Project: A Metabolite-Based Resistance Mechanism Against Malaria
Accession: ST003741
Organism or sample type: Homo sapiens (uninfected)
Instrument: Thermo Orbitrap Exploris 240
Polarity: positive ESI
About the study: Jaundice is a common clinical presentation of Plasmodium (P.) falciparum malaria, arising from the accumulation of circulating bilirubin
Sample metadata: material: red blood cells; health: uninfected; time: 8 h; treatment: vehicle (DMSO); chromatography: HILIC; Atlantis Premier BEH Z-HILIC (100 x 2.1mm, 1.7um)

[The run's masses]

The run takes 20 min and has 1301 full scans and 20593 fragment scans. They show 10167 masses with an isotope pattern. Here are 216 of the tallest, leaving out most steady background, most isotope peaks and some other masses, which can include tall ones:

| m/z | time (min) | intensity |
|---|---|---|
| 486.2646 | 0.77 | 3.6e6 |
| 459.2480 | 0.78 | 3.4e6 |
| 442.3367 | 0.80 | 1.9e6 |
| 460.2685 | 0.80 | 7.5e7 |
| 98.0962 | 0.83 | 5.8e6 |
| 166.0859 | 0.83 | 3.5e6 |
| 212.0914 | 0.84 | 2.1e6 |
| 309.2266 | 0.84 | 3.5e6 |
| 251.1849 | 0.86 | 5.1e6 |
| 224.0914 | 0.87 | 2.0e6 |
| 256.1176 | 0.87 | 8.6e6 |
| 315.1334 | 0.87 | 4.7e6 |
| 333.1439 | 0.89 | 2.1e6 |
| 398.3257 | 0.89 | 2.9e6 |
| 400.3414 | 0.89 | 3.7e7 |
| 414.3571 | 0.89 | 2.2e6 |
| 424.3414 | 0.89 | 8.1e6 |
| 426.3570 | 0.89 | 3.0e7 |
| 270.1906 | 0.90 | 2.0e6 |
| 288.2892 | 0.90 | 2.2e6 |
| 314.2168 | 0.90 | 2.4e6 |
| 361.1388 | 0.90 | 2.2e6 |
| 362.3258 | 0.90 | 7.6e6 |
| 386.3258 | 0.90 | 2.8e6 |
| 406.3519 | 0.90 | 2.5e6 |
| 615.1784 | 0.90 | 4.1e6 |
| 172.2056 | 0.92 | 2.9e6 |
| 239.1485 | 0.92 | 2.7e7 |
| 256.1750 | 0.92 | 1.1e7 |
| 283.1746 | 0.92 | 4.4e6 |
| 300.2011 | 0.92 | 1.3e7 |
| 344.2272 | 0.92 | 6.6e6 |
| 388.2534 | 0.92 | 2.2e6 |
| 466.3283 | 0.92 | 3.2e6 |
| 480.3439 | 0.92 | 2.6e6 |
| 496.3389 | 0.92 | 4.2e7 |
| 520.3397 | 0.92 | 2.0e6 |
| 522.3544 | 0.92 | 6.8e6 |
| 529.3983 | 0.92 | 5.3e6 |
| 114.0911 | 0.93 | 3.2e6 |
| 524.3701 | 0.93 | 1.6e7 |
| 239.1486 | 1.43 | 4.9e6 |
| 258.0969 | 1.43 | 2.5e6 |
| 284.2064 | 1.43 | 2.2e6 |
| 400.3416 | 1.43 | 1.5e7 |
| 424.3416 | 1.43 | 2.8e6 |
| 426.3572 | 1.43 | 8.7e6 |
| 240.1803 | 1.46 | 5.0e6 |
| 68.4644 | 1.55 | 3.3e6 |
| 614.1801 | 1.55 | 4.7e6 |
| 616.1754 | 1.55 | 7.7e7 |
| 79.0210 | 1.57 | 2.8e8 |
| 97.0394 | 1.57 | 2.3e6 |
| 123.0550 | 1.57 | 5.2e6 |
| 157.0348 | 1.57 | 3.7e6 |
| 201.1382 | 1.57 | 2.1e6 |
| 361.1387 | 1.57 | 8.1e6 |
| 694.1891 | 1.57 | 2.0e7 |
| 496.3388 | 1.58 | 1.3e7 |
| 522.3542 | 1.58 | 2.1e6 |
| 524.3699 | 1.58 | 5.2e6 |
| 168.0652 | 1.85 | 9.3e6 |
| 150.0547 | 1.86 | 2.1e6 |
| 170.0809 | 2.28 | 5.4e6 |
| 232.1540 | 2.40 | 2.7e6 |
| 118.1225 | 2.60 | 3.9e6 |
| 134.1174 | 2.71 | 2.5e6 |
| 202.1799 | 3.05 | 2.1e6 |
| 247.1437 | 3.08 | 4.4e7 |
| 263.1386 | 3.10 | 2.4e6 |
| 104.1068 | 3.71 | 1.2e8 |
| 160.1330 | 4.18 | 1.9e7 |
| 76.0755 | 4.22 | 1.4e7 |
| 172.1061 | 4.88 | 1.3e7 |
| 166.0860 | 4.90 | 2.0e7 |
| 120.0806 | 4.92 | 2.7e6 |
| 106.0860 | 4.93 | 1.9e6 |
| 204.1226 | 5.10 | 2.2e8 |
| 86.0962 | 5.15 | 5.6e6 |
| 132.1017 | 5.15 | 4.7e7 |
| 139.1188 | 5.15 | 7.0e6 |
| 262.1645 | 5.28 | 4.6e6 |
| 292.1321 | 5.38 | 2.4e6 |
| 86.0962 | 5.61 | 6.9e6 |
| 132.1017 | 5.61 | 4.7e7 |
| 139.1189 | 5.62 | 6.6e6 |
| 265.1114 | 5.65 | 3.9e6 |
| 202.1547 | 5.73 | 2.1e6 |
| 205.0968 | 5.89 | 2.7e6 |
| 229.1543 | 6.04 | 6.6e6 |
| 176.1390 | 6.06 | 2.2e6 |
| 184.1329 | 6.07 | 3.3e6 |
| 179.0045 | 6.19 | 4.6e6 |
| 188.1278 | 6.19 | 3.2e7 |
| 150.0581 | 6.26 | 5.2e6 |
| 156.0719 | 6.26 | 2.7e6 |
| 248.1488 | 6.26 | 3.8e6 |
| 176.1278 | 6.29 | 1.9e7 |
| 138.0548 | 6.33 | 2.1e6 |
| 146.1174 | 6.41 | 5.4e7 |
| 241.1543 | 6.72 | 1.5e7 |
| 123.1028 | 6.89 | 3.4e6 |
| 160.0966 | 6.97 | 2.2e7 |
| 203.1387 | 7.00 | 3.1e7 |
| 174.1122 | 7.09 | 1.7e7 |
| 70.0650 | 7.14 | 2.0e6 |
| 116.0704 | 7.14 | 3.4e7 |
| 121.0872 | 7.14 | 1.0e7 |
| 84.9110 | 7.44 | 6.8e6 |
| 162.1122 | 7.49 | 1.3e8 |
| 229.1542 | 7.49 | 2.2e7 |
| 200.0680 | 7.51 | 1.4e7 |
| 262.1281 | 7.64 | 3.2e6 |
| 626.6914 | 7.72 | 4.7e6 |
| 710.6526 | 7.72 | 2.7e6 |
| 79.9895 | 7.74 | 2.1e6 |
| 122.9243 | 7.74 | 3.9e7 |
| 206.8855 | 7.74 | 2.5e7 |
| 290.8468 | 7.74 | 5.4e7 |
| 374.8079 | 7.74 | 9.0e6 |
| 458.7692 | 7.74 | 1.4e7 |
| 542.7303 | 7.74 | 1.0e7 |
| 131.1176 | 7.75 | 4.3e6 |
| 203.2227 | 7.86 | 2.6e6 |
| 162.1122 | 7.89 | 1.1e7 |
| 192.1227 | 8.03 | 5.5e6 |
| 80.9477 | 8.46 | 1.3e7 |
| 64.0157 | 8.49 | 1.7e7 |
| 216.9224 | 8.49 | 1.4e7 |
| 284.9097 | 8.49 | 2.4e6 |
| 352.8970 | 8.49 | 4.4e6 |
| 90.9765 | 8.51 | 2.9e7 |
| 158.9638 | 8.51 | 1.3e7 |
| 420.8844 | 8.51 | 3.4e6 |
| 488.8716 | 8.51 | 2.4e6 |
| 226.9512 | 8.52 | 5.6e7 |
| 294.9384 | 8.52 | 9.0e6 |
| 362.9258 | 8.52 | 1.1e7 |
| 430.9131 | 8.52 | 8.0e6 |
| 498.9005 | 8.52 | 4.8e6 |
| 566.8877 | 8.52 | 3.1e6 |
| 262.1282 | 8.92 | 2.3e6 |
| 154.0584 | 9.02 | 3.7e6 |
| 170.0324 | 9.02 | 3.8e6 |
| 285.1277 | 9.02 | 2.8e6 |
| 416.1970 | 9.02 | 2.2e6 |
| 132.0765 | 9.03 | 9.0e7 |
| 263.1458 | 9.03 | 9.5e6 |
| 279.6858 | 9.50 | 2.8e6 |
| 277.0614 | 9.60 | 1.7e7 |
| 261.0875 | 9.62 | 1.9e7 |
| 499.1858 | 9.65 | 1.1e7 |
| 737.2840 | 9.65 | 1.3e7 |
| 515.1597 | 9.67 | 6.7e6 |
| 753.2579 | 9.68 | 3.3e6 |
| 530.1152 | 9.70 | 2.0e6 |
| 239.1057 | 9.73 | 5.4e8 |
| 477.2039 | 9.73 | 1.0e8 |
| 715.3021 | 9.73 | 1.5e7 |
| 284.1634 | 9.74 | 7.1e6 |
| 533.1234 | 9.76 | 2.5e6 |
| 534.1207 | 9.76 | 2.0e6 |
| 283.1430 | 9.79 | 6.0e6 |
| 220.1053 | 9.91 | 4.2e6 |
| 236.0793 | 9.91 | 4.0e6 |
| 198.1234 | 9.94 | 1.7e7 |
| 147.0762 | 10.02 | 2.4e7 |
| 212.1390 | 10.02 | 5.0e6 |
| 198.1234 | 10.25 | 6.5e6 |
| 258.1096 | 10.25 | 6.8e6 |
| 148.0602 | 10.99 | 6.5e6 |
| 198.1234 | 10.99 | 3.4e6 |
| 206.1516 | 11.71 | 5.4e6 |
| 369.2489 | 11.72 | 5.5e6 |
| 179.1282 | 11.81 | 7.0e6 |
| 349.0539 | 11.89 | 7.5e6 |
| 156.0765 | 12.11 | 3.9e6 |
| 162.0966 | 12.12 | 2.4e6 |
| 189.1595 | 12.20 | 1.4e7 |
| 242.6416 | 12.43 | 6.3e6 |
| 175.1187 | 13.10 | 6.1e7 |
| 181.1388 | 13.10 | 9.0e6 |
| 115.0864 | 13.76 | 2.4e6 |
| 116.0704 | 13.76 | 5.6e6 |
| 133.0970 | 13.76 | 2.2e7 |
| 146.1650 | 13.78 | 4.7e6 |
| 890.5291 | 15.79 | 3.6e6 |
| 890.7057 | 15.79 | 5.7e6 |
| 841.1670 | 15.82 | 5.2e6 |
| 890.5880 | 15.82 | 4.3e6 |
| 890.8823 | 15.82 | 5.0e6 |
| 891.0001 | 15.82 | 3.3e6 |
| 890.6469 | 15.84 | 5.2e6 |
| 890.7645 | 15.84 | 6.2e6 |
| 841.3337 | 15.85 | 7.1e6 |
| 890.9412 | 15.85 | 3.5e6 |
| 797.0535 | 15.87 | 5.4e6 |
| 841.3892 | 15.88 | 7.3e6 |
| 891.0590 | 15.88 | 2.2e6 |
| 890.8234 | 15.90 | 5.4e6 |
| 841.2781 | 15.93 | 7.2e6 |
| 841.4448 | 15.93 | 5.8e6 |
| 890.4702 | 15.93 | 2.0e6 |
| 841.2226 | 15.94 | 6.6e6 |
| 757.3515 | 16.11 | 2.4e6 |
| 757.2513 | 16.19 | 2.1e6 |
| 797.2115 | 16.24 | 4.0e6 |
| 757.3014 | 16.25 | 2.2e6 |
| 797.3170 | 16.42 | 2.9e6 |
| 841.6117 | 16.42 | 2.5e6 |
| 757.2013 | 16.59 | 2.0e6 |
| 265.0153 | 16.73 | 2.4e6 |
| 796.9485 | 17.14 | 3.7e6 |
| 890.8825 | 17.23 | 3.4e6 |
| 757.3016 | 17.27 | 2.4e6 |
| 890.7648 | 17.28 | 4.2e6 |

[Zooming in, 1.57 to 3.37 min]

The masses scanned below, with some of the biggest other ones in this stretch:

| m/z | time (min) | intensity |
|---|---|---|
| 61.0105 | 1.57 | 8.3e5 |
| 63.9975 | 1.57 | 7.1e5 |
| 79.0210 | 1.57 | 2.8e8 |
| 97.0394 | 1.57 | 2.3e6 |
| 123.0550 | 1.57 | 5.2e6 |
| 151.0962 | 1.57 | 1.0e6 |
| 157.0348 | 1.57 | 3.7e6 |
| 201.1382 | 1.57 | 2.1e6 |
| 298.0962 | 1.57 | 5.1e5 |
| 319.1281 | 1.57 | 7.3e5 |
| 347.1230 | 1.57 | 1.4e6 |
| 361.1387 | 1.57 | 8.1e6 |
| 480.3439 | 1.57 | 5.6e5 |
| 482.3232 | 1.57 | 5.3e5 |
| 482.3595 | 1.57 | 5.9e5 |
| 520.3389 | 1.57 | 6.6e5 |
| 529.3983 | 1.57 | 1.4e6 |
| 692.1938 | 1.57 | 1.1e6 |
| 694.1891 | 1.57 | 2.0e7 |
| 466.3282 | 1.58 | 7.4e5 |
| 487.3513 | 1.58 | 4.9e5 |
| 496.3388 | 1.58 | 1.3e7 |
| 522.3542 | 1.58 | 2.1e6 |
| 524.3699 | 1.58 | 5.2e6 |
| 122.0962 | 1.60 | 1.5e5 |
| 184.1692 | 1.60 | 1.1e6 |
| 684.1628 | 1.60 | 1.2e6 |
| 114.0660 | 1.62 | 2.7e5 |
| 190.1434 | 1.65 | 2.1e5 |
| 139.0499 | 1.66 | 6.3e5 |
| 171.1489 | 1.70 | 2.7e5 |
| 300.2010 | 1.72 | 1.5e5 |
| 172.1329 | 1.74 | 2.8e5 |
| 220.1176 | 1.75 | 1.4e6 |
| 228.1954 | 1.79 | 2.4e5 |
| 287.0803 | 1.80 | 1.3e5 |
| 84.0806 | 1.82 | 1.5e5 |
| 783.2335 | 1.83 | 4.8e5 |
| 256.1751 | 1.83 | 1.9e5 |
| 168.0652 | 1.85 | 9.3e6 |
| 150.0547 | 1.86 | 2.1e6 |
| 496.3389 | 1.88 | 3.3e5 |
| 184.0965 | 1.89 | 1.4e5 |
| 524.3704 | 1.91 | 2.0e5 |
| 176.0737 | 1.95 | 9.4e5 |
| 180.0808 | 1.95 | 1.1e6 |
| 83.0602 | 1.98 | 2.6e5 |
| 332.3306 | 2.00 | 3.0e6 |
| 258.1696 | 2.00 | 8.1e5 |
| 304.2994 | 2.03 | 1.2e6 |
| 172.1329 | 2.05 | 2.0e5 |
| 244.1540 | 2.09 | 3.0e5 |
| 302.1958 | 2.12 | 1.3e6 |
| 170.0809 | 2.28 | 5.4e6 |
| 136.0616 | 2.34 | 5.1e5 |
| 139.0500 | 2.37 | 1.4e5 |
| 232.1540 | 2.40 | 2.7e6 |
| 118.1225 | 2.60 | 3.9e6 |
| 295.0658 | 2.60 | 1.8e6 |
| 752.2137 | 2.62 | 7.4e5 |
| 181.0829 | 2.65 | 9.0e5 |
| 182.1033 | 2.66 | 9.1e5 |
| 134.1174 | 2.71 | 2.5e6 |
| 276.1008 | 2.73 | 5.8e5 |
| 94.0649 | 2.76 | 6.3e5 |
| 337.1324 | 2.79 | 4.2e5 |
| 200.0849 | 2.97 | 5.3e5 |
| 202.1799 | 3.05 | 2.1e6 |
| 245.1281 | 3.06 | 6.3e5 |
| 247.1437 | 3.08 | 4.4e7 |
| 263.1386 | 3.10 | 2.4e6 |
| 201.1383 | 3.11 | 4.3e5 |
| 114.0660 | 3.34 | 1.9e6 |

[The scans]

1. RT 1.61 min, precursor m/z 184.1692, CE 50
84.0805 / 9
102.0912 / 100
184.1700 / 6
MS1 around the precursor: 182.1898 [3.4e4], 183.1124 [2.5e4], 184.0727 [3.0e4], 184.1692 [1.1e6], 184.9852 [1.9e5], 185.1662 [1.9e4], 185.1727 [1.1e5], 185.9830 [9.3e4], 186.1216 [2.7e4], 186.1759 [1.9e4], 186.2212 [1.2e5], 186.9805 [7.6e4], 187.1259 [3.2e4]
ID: Ion formula C11H22NO+; adduct and structure open.
Assigned peaks: 84.0805 C5H10N+; 102.0912 C5H12NO+; 184.1700 C11H22NO+ precursor

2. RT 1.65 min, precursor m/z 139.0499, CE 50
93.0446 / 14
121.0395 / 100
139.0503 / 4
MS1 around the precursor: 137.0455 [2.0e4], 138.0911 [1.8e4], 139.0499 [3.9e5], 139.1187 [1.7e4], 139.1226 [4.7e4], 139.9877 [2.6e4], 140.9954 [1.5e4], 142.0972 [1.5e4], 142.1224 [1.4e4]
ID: Ion C6H7N2O2+, likely [M+H]+ of C6H6N2O2; structure open.
Assigned peaks: 93.0446 C5H5N2+; 121.0395 C6H5N2O+; 139.0503 C6H7N2O2+ precursor
Possible structures for C6H6N2O2 [M+H]+ (probability): Urocanic acid, O=C(O)C=Cc1cnc[nH]1 43%; Nicoxamat, O=C(NO)c1cccnc1 5%; 2-aminonicotinic acid, Nc1ncccc1C(=O)O 4%; not listed 48%

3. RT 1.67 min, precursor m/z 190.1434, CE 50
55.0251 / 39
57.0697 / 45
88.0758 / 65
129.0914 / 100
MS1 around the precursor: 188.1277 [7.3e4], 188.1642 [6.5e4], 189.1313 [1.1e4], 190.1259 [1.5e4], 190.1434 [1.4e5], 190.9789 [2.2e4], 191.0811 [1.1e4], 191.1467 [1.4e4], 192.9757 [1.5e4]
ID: Ion formula C9H20NO3+; adduct and structure open.
Assigned peaks: 57.0697 C4H9+; 88.0758 C4H10NO+; 129.0914 C7H13O2+

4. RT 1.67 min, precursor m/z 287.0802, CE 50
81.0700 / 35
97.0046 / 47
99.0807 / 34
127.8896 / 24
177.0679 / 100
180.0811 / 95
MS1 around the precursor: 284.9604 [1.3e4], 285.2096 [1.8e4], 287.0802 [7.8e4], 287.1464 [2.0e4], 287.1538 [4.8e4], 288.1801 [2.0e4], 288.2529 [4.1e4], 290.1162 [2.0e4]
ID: Best ion formula, uncertain: C9H21O6P2+.
Assigned peaks: 81.0700 C6H9+; 97.0046 CH6O3P+; 99.0807 C6H11O+; 177.0679 C7H14O3P+
Possible structures for C9H20O6P2 [M+H]+ (probability): CCC1(COP(C)(=O)OC)COP(C)(=O)OC1 38%; not listed 62%

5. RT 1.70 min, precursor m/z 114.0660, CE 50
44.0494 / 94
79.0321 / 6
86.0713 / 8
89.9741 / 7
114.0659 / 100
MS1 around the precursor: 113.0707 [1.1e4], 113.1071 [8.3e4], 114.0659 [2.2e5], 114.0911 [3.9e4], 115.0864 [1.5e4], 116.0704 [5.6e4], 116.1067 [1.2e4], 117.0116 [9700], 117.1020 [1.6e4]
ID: Ion C4H8N3O+, likely [M+H]+ of C4H7N3O; structure open.
Assigned peaks: 44.0494 C2H6N+; 86.0713 C3H8N3+; 114.0659 C4H8N3O+ precursor

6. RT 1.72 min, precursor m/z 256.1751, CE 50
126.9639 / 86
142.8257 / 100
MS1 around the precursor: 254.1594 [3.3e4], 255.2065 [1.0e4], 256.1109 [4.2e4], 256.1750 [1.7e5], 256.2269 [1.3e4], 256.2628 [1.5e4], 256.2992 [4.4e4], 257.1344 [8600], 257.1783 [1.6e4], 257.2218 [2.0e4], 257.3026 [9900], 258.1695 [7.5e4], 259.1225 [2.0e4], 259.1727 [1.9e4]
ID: Ion formula C10H26NO6+; adduct and structure open. This ion alone may not settle the call.

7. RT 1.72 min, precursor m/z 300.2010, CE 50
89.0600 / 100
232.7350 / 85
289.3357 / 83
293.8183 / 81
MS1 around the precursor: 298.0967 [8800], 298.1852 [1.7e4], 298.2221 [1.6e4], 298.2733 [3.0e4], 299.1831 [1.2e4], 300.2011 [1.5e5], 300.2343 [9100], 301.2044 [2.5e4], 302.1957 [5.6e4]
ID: Ion formula C12H30NO7+; adduct and structure open. A better scan would help confirm this. Much of the strong signal is not assigned to this ion.

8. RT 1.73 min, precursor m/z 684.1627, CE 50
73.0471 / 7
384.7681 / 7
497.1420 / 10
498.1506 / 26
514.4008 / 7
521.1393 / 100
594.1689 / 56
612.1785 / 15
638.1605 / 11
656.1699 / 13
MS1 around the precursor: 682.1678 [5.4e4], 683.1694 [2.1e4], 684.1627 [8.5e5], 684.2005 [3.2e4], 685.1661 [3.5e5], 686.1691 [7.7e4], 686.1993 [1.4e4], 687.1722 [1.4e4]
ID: Precursor loses CO to 656.1699. Formula candidates: C24H35N3O18P+ 0.10. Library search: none.

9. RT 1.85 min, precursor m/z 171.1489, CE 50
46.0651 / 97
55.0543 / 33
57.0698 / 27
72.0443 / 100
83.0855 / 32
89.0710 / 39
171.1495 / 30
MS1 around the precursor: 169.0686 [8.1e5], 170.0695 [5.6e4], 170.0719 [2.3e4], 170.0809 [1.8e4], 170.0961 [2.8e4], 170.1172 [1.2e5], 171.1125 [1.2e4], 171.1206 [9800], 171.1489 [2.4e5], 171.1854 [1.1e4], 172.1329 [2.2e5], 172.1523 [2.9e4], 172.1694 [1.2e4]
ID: 3-Cyclohexyl-1,1-dimethylurea, CN(C)C(=O)NC1CCCCC1; C9H18N2O, [M+H]+. No standard was run. Likely class: Organic carbonic acids and derivatives.
Assigned peaks: 46.0651 C2H8N+; 55.0543 C4H7+; 57.0698 C4H9+; 72.0443 C3H6NO+; 83.0855 C6H11+; 89.0710 C3H9N2O+; 171.1495 C9H19N2O+ precursor
Possible structures for C9H18N2O [M+H]+ (probability): 3-Cyclohexyl-1,1-dimethylurea, CN(C)C(=O)NC1CCCCC1 92%; not listed 8%

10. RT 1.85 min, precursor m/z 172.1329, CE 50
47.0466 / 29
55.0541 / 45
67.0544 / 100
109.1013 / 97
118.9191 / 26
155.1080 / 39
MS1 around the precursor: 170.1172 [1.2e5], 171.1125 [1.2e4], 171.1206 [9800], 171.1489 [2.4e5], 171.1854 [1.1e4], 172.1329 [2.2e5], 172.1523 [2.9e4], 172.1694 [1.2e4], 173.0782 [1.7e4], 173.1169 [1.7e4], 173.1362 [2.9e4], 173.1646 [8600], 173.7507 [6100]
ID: Ion formula C9H18NO2+; adduct and structure open.
Assigned peaks: 55.0541 C4H7+; 67.0544 C5H7+; 109.1013 C8H13+

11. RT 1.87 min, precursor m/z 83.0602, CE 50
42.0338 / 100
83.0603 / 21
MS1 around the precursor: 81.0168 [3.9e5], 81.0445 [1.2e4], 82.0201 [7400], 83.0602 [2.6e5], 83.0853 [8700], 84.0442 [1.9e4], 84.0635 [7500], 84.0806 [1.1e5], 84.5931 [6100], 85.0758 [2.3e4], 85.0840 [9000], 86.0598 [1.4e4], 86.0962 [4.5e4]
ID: Ion formula C4H7N2+; adduct and structure open.
Assigned peaks: 42.0338 C2H4N+; 83.0603 C4H7N2+ precursor

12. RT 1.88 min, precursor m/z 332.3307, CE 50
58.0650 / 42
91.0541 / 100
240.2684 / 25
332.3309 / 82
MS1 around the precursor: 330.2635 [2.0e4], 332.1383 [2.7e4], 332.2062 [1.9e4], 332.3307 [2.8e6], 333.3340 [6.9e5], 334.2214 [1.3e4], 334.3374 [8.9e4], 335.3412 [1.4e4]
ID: Benzyl-dimethyl-tetradecylammonium, CCCCCCCCCCCCCC[N+](C)(C)Cc1ccccc1 or a close isomer (C23H42N, [M]+). Likely class: Benzene and substituted derivatives.
Assigned peaks: 58.0650 C3H8N+; 91.0541 C7H7+; 240.2684 C16H34N+; 332.3309 C23H42N+ precursor

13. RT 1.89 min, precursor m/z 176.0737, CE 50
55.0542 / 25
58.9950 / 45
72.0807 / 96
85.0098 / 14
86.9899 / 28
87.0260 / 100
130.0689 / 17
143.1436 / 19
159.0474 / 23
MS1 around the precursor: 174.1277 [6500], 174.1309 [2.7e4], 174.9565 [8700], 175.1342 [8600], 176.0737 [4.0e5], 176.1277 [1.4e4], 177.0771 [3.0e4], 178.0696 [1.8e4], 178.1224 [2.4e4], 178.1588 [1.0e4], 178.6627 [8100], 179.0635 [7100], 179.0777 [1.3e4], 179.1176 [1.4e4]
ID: Ion formula C7H14NO2S+; adduct and structure open. Likely class: Carboxylic acids and derivatives.
Assigned peaks: 55.0542 C4H7+; 58.9950 C2H3S+; 72.0807 C4H10N+; 85.0098 C4H5S+; 86.9899 C3H3OS+; 87.0260 C4H7S+; 130.0689 C6H12NS+; 159.0474 C7H11O2S+

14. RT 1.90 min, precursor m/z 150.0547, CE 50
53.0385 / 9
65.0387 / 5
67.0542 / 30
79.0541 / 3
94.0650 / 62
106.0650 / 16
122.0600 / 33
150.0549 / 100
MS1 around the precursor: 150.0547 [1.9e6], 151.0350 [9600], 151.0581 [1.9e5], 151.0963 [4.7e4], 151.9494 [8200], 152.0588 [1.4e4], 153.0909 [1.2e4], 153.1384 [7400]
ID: Ion formula C8H8NO2+; adduct and structure open. Likely class: Pyridines and derivatives.
Assigned peaks: 53.0385 C4H5+; 65.0387 C5H5+; 67.0542 C5H7+; 79.0541 C6H7+; 94.0650 C6H8N+; 106.0650 C7H8N+; 122.0600 C7H8NO+; 150.0549 C8H8NO2+ precursor

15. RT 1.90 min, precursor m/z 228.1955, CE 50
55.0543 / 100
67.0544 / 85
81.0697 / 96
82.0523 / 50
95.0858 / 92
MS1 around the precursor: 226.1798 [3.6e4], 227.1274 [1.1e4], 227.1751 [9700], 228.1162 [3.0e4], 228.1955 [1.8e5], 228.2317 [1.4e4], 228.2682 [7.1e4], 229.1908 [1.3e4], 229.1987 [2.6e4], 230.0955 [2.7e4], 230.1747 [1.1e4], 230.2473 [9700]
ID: Ion formula C13H26NO2+; adduct and structure open.
Assigned peaks: 55.0543 C4H7+; 67.0544 C5H7+; 81.0697 C6H9+; 95.0858 C7H11+

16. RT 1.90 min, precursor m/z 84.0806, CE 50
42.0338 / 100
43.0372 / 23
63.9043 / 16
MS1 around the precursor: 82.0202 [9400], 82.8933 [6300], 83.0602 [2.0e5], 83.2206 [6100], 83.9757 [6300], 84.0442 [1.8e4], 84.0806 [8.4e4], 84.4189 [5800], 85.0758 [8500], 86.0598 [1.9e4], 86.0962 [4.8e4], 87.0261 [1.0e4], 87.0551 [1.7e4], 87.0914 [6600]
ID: Ion formula C5H10N+; adduct and structure open. Possibly formed in the source.
Assigned peaks: 42.0338 C2H4N+

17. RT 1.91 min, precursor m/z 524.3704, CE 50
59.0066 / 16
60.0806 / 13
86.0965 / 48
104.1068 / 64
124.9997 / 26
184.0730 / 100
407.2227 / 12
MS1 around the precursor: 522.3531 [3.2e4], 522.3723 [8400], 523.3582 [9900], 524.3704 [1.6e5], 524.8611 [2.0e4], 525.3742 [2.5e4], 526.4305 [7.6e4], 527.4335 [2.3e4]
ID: LPC 18:0, C26H54NO7P, [M+H]+; lysophosphatidylcholine by its class-specific fragments.
Assigned peaks: 60.0806 C3H10N+; 86.0965 C5H12N+; 104.1068 C5H14NO+; 124.9997 C2H6O4P+; 184.0730 C5H15NO4P+

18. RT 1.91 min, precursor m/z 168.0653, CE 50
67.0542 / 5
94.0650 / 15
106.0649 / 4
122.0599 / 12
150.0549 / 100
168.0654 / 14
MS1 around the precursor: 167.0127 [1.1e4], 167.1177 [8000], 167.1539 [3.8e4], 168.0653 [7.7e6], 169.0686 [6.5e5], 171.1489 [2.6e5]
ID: Ion C8H10NO3+, likely [M+H]+ of C8H9NO3; structure open. Likely class: Pyridines and derivatives.
Assigned peaks: 67.0542 C5H7+; 94.0650 C6H8N+; 106.0649 C7H8N+; 122.0599 C7H8NO+; 150.0549 C8H8NO2+; 168.0654 C8H10NO3+ precursor
Possible structures for C8H9NO3 [M+H]+ (probability): Pyridoxal, Cc1ncc(CO)c(C=O)c1O 15%; not listed 85%

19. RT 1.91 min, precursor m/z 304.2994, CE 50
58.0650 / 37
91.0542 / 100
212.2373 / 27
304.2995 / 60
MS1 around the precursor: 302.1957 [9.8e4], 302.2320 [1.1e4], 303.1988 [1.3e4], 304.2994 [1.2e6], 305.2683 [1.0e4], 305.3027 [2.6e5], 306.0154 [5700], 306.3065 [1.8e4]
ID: Ion formula C21H38N+; adduct and structure open. Likely class: Benzene and substituted derivatives.
Assigned peaks: 58.0650 C3H8N+; 91.0542 C7H7+; 212.2373 C14H30N+; 304.2995 C21H38N+ precursor

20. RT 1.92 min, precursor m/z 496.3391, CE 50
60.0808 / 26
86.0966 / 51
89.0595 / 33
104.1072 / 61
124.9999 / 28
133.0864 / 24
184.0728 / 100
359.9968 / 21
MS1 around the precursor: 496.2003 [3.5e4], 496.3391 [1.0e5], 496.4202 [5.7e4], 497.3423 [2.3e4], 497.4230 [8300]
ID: Lipid: LPC 16:0 (C24H50NO7P, [M+H]+).
Assigned peaks: 60.0808 C3H10N+; 86.0966 C5H12N+; 104.1072 C5H14NO+; 124.9999 C2H6O4P+; 184.0728 C5H15NO4P+

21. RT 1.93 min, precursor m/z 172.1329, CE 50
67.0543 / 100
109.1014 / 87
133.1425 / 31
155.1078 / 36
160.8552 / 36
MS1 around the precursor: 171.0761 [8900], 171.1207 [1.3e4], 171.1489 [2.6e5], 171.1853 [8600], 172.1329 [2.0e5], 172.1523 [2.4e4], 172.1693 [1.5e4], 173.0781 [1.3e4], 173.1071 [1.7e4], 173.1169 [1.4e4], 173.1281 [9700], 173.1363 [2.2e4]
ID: Ion formula C9H18NO2+; adduct and structure open.
Assigned peaks: 67.0543 C5H7+; 109.1014 C8H13+

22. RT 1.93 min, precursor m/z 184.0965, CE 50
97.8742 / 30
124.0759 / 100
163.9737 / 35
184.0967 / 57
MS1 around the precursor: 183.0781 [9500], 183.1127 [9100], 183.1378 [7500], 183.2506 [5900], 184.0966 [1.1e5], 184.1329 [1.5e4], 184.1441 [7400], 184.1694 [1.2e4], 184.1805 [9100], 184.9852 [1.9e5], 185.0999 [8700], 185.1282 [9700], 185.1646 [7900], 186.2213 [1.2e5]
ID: Ion formula C9H14NO3+; adduct and structure open.
Assigned peaks: 124.0759 C7H10NO+; 184.0967 C9H14NO3+ precursor
Possible structures for C9H13NO3 [M+H]+ (probability): (3-oxo-8-azabicyclo[3.2.1]octan-6-yl) acetate, CC(=O)OC1CC2CC(=O)CC1N2 15%; not listed 85%

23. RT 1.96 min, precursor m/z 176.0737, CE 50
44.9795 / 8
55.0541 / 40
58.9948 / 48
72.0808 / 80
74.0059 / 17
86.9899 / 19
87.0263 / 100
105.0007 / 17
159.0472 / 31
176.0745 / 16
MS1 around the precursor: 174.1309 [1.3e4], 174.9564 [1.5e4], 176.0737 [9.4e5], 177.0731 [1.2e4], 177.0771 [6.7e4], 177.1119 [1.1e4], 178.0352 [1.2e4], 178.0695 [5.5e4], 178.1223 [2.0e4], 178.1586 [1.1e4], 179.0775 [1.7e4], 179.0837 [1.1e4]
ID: Ion formula C7H14NO2S+; adduct and structure open. Likely class: Carboxylic acids and derivatives.
Assigned peaks: 44.9795 CHS+; 55.0541 C4H7+; 58.9948 C2H3S+; 72.0808 C4H10N+; 74.0059 C2H4NS+; 86.9899 C3H3OS+; 87.0263 C4H7S+; 105.0007 C3H5O2S+; 159.0472 C7H11O2S+; 176.0745 C7H14NO2S+ precursor

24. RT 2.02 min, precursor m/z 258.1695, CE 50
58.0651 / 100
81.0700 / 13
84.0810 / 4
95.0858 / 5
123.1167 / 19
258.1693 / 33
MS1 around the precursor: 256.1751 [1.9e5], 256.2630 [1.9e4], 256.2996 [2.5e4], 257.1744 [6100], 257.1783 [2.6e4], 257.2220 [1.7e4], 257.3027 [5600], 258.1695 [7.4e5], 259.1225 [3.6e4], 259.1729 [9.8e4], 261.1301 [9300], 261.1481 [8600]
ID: Ion formula C13H24NO4+; adduct and structure open.
Assigned peaks: 58.0651 C3H8N+; 81.0700 C6H9+; 84.0810 C5H10N+; 95.0858 C7H11+; 123.1167 C9H15+; 258.1693 C13H24NO4+ precursor

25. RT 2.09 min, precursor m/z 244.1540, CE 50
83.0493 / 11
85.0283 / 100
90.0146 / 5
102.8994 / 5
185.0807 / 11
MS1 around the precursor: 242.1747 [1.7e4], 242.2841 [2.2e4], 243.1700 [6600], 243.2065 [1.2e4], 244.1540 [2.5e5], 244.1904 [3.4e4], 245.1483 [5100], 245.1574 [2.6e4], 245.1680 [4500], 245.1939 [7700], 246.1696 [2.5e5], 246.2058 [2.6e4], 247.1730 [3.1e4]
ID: Ion formula C12H22NO4+; adduct and structure open. Likely class: Fatty Acyls.
Assigned peaks: 83.0493 C5H7O+; 85.0283 C4H5O2+; 185.0807 C9H13O4+

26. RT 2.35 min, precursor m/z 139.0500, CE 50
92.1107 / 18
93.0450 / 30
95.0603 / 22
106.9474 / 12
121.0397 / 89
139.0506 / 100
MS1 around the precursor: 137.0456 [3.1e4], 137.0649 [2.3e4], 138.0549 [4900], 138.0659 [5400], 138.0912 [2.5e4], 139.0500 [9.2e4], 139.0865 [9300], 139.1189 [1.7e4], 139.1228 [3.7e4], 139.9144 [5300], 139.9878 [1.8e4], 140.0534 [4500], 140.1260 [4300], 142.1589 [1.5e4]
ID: Ion C6H7N2O2+, likely [M+H]+ of C6H6N2O2; structure open.
Assigned peaks: 93.0450 C5H5N2+; 95.0603 C5H7N2+; 121.0397 C6H5N2O+; 139.0506 C6H7N2O2+ precursor
Possible structures for C6H6N2O2 [M+H]+ (probability): Urocanic acid, O=C(O)C=Cc1cnc[nH]1 37%; not listed 63%

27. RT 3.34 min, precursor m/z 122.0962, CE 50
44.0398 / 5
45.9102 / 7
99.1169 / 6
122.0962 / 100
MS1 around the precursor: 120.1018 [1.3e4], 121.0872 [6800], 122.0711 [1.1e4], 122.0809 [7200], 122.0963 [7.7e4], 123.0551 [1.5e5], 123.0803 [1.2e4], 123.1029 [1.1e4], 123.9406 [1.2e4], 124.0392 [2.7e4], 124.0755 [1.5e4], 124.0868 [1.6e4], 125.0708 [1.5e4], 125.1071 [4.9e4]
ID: Best ion formula, uncertain: C8H12N+.

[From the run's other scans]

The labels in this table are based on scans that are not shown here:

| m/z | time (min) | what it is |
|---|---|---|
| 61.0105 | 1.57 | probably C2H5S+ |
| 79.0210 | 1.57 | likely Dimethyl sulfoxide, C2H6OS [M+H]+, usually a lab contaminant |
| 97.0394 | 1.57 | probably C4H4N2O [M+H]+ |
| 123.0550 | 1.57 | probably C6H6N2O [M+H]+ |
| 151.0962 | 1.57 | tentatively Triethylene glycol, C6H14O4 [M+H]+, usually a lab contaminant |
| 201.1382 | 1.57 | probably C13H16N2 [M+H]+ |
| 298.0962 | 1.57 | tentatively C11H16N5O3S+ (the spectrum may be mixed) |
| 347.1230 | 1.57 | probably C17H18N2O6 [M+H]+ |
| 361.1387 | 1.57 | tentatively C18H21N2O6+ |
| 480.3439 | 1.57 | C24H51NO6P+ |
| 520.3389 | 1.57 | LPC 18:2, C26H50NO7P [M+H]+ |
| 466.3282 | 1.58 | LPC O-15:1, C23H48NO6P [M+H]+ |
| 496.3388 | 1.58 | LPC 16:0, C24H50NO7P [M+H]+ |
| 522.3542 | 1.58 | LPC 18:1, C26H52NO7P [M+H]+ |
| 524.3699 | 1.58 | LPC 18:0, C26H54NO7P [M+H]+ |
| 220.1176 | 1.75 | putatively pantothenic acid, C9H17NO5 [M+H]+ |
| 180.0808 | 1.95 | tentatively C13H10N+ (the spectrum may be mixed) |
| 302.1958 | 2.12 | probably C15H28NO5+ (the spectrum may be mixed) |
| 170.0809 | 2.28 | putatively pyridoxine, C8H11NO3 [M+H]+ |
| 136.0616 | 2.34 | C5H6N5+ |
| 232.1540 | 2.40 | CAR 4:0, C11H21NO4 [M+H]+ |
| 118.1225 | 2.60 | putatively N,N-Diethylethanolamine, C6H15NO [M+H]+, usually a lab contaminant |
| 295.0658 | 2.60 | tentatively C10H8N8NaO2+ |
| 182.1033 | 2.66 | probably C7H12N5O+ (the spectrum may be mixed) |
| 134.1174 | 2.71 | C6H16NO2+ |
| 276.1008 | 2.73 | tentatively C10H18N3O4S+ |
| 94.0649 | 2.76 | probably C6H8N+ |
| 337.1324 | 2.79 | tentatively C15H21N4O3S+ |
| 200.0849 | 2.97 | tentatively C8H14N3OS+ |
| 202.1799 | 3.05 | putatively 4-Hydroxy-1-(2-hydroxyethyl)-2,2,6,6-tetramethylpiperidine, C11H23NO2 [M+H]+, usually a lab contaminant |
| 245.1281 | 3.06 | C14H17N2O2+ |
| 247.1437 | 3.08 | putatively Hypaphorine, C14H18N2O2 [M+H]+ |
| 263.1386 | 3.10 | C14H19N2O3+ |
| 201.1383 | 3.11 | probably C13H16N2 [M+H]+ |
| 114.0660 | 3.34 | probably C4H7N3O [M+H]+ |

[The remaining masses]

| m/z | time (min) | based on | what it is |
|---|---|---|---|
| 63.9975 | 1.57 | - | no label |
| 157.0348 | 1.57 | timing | probably [2M+H]+ of the molecule that gives 79.0210 (likely Dimethyl sulfoxide), usually a lab contaminant |
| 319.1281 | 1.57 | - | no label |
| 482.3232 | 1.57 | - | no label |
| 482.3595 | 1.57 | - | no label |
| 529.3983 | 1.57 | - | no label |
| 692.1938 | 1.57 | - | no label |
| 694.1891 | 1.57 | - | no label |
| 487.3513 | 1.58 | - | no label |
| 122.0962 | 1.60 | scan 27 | tentatively C8H12N+ |
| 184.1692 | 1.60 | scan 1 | C11H22NO+ |
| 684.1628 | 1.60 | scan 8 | no label |
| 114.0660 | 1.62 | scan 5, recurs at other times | probably C4H7N3O [M+H]+ (perhaps background, or a peak's tail) |
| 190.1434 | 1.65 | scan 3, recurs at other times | C9H20NO3+ (perhaps background, or a peak's tail) |
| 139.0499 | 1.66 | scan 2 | probably C6H6N2O2 [M+H]+ |
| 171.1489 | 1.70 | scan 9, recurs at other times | 3-Cyclohexyl-1,1-dimethylurea, C9H18N2O [M+H]+ (perhaps background, or a peak's tail) |
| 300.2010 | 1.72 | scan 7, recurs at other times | probably C12H30NO7+ (the spectrum may be mixed) (perhaps background, or a peak's tail) |
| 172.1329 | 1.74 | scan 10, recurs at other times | C9H18NO2+ (perhaps background, or a peak's tail) |
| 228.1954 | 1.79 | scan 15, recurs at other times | C13H26NO2+ (perhaps background, or a peak's tail) |
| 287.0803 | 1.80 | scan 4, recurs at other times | tentatively C9H21O6P2+ (perhaps background, or a peak's tail) |
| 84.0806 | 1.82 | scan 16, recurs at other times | C5H10N+ (perhaps background, or a peak's tail) |
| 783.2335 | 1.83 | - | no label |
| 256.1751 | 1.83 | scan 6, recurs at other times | probably C10H26NO6+ (perhaps background, or a peak's tail) |
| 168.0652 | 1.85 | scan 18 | probably C8H9NO3 [M+H]+ |
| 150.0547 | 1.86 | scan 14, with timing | probably [M+H-H2O]+ of the molecule that gives 168.0652 (C8H9NO3) |
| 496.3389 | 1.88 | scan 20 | LPC 16:0, C24H50NO7P [M+H]+ |
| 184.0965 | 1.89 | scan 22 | C9H14NO3+ |
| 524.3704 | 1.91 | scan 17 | LPC 18:0, C26H54NO7P [M+H]+ |
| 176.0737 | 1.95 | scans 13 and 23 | C7H14NO2S+ |
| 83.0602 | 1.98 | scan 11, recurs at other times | C4H7N2+ (perhaps background, or a peak's tail) |
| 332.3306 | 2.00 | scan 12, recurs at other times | Benzyl-dimethyl-tetradecylammonium or an isomer, C23H42N [M]+, usually a lab contaminant (perhaps background, or a peak's tail) |
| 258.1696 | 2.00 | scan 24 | C13H24NO4+ |
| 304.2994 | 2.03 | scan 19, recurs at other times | C21H38N+ (perhaps background, or a peak's tail) |
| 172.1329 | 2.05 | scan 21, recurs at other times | C9H18NO2+ (perhaps background, or a peak's tail) |
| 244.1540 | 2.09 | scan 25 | C12H22NO4+ |
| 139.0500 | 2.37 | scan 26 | probably C6H6N2O2 [M+H]+ |
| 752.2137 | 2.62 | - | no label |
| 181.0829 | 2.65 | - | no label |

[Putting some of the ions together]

- At 1.57 min, 2 masses probably come from one molecule, likely Dimethyl sulfoxide (C2H6OS), usually a lab contaminant: 79.0210 [M+H]+ and 157.0348 [2M+H]+.
- At 1.85 min, 2 masses probably come from one molecule, C8H9NO3: 168.0652 [M+H]+ and 150.0547 [M+H-H2O]+.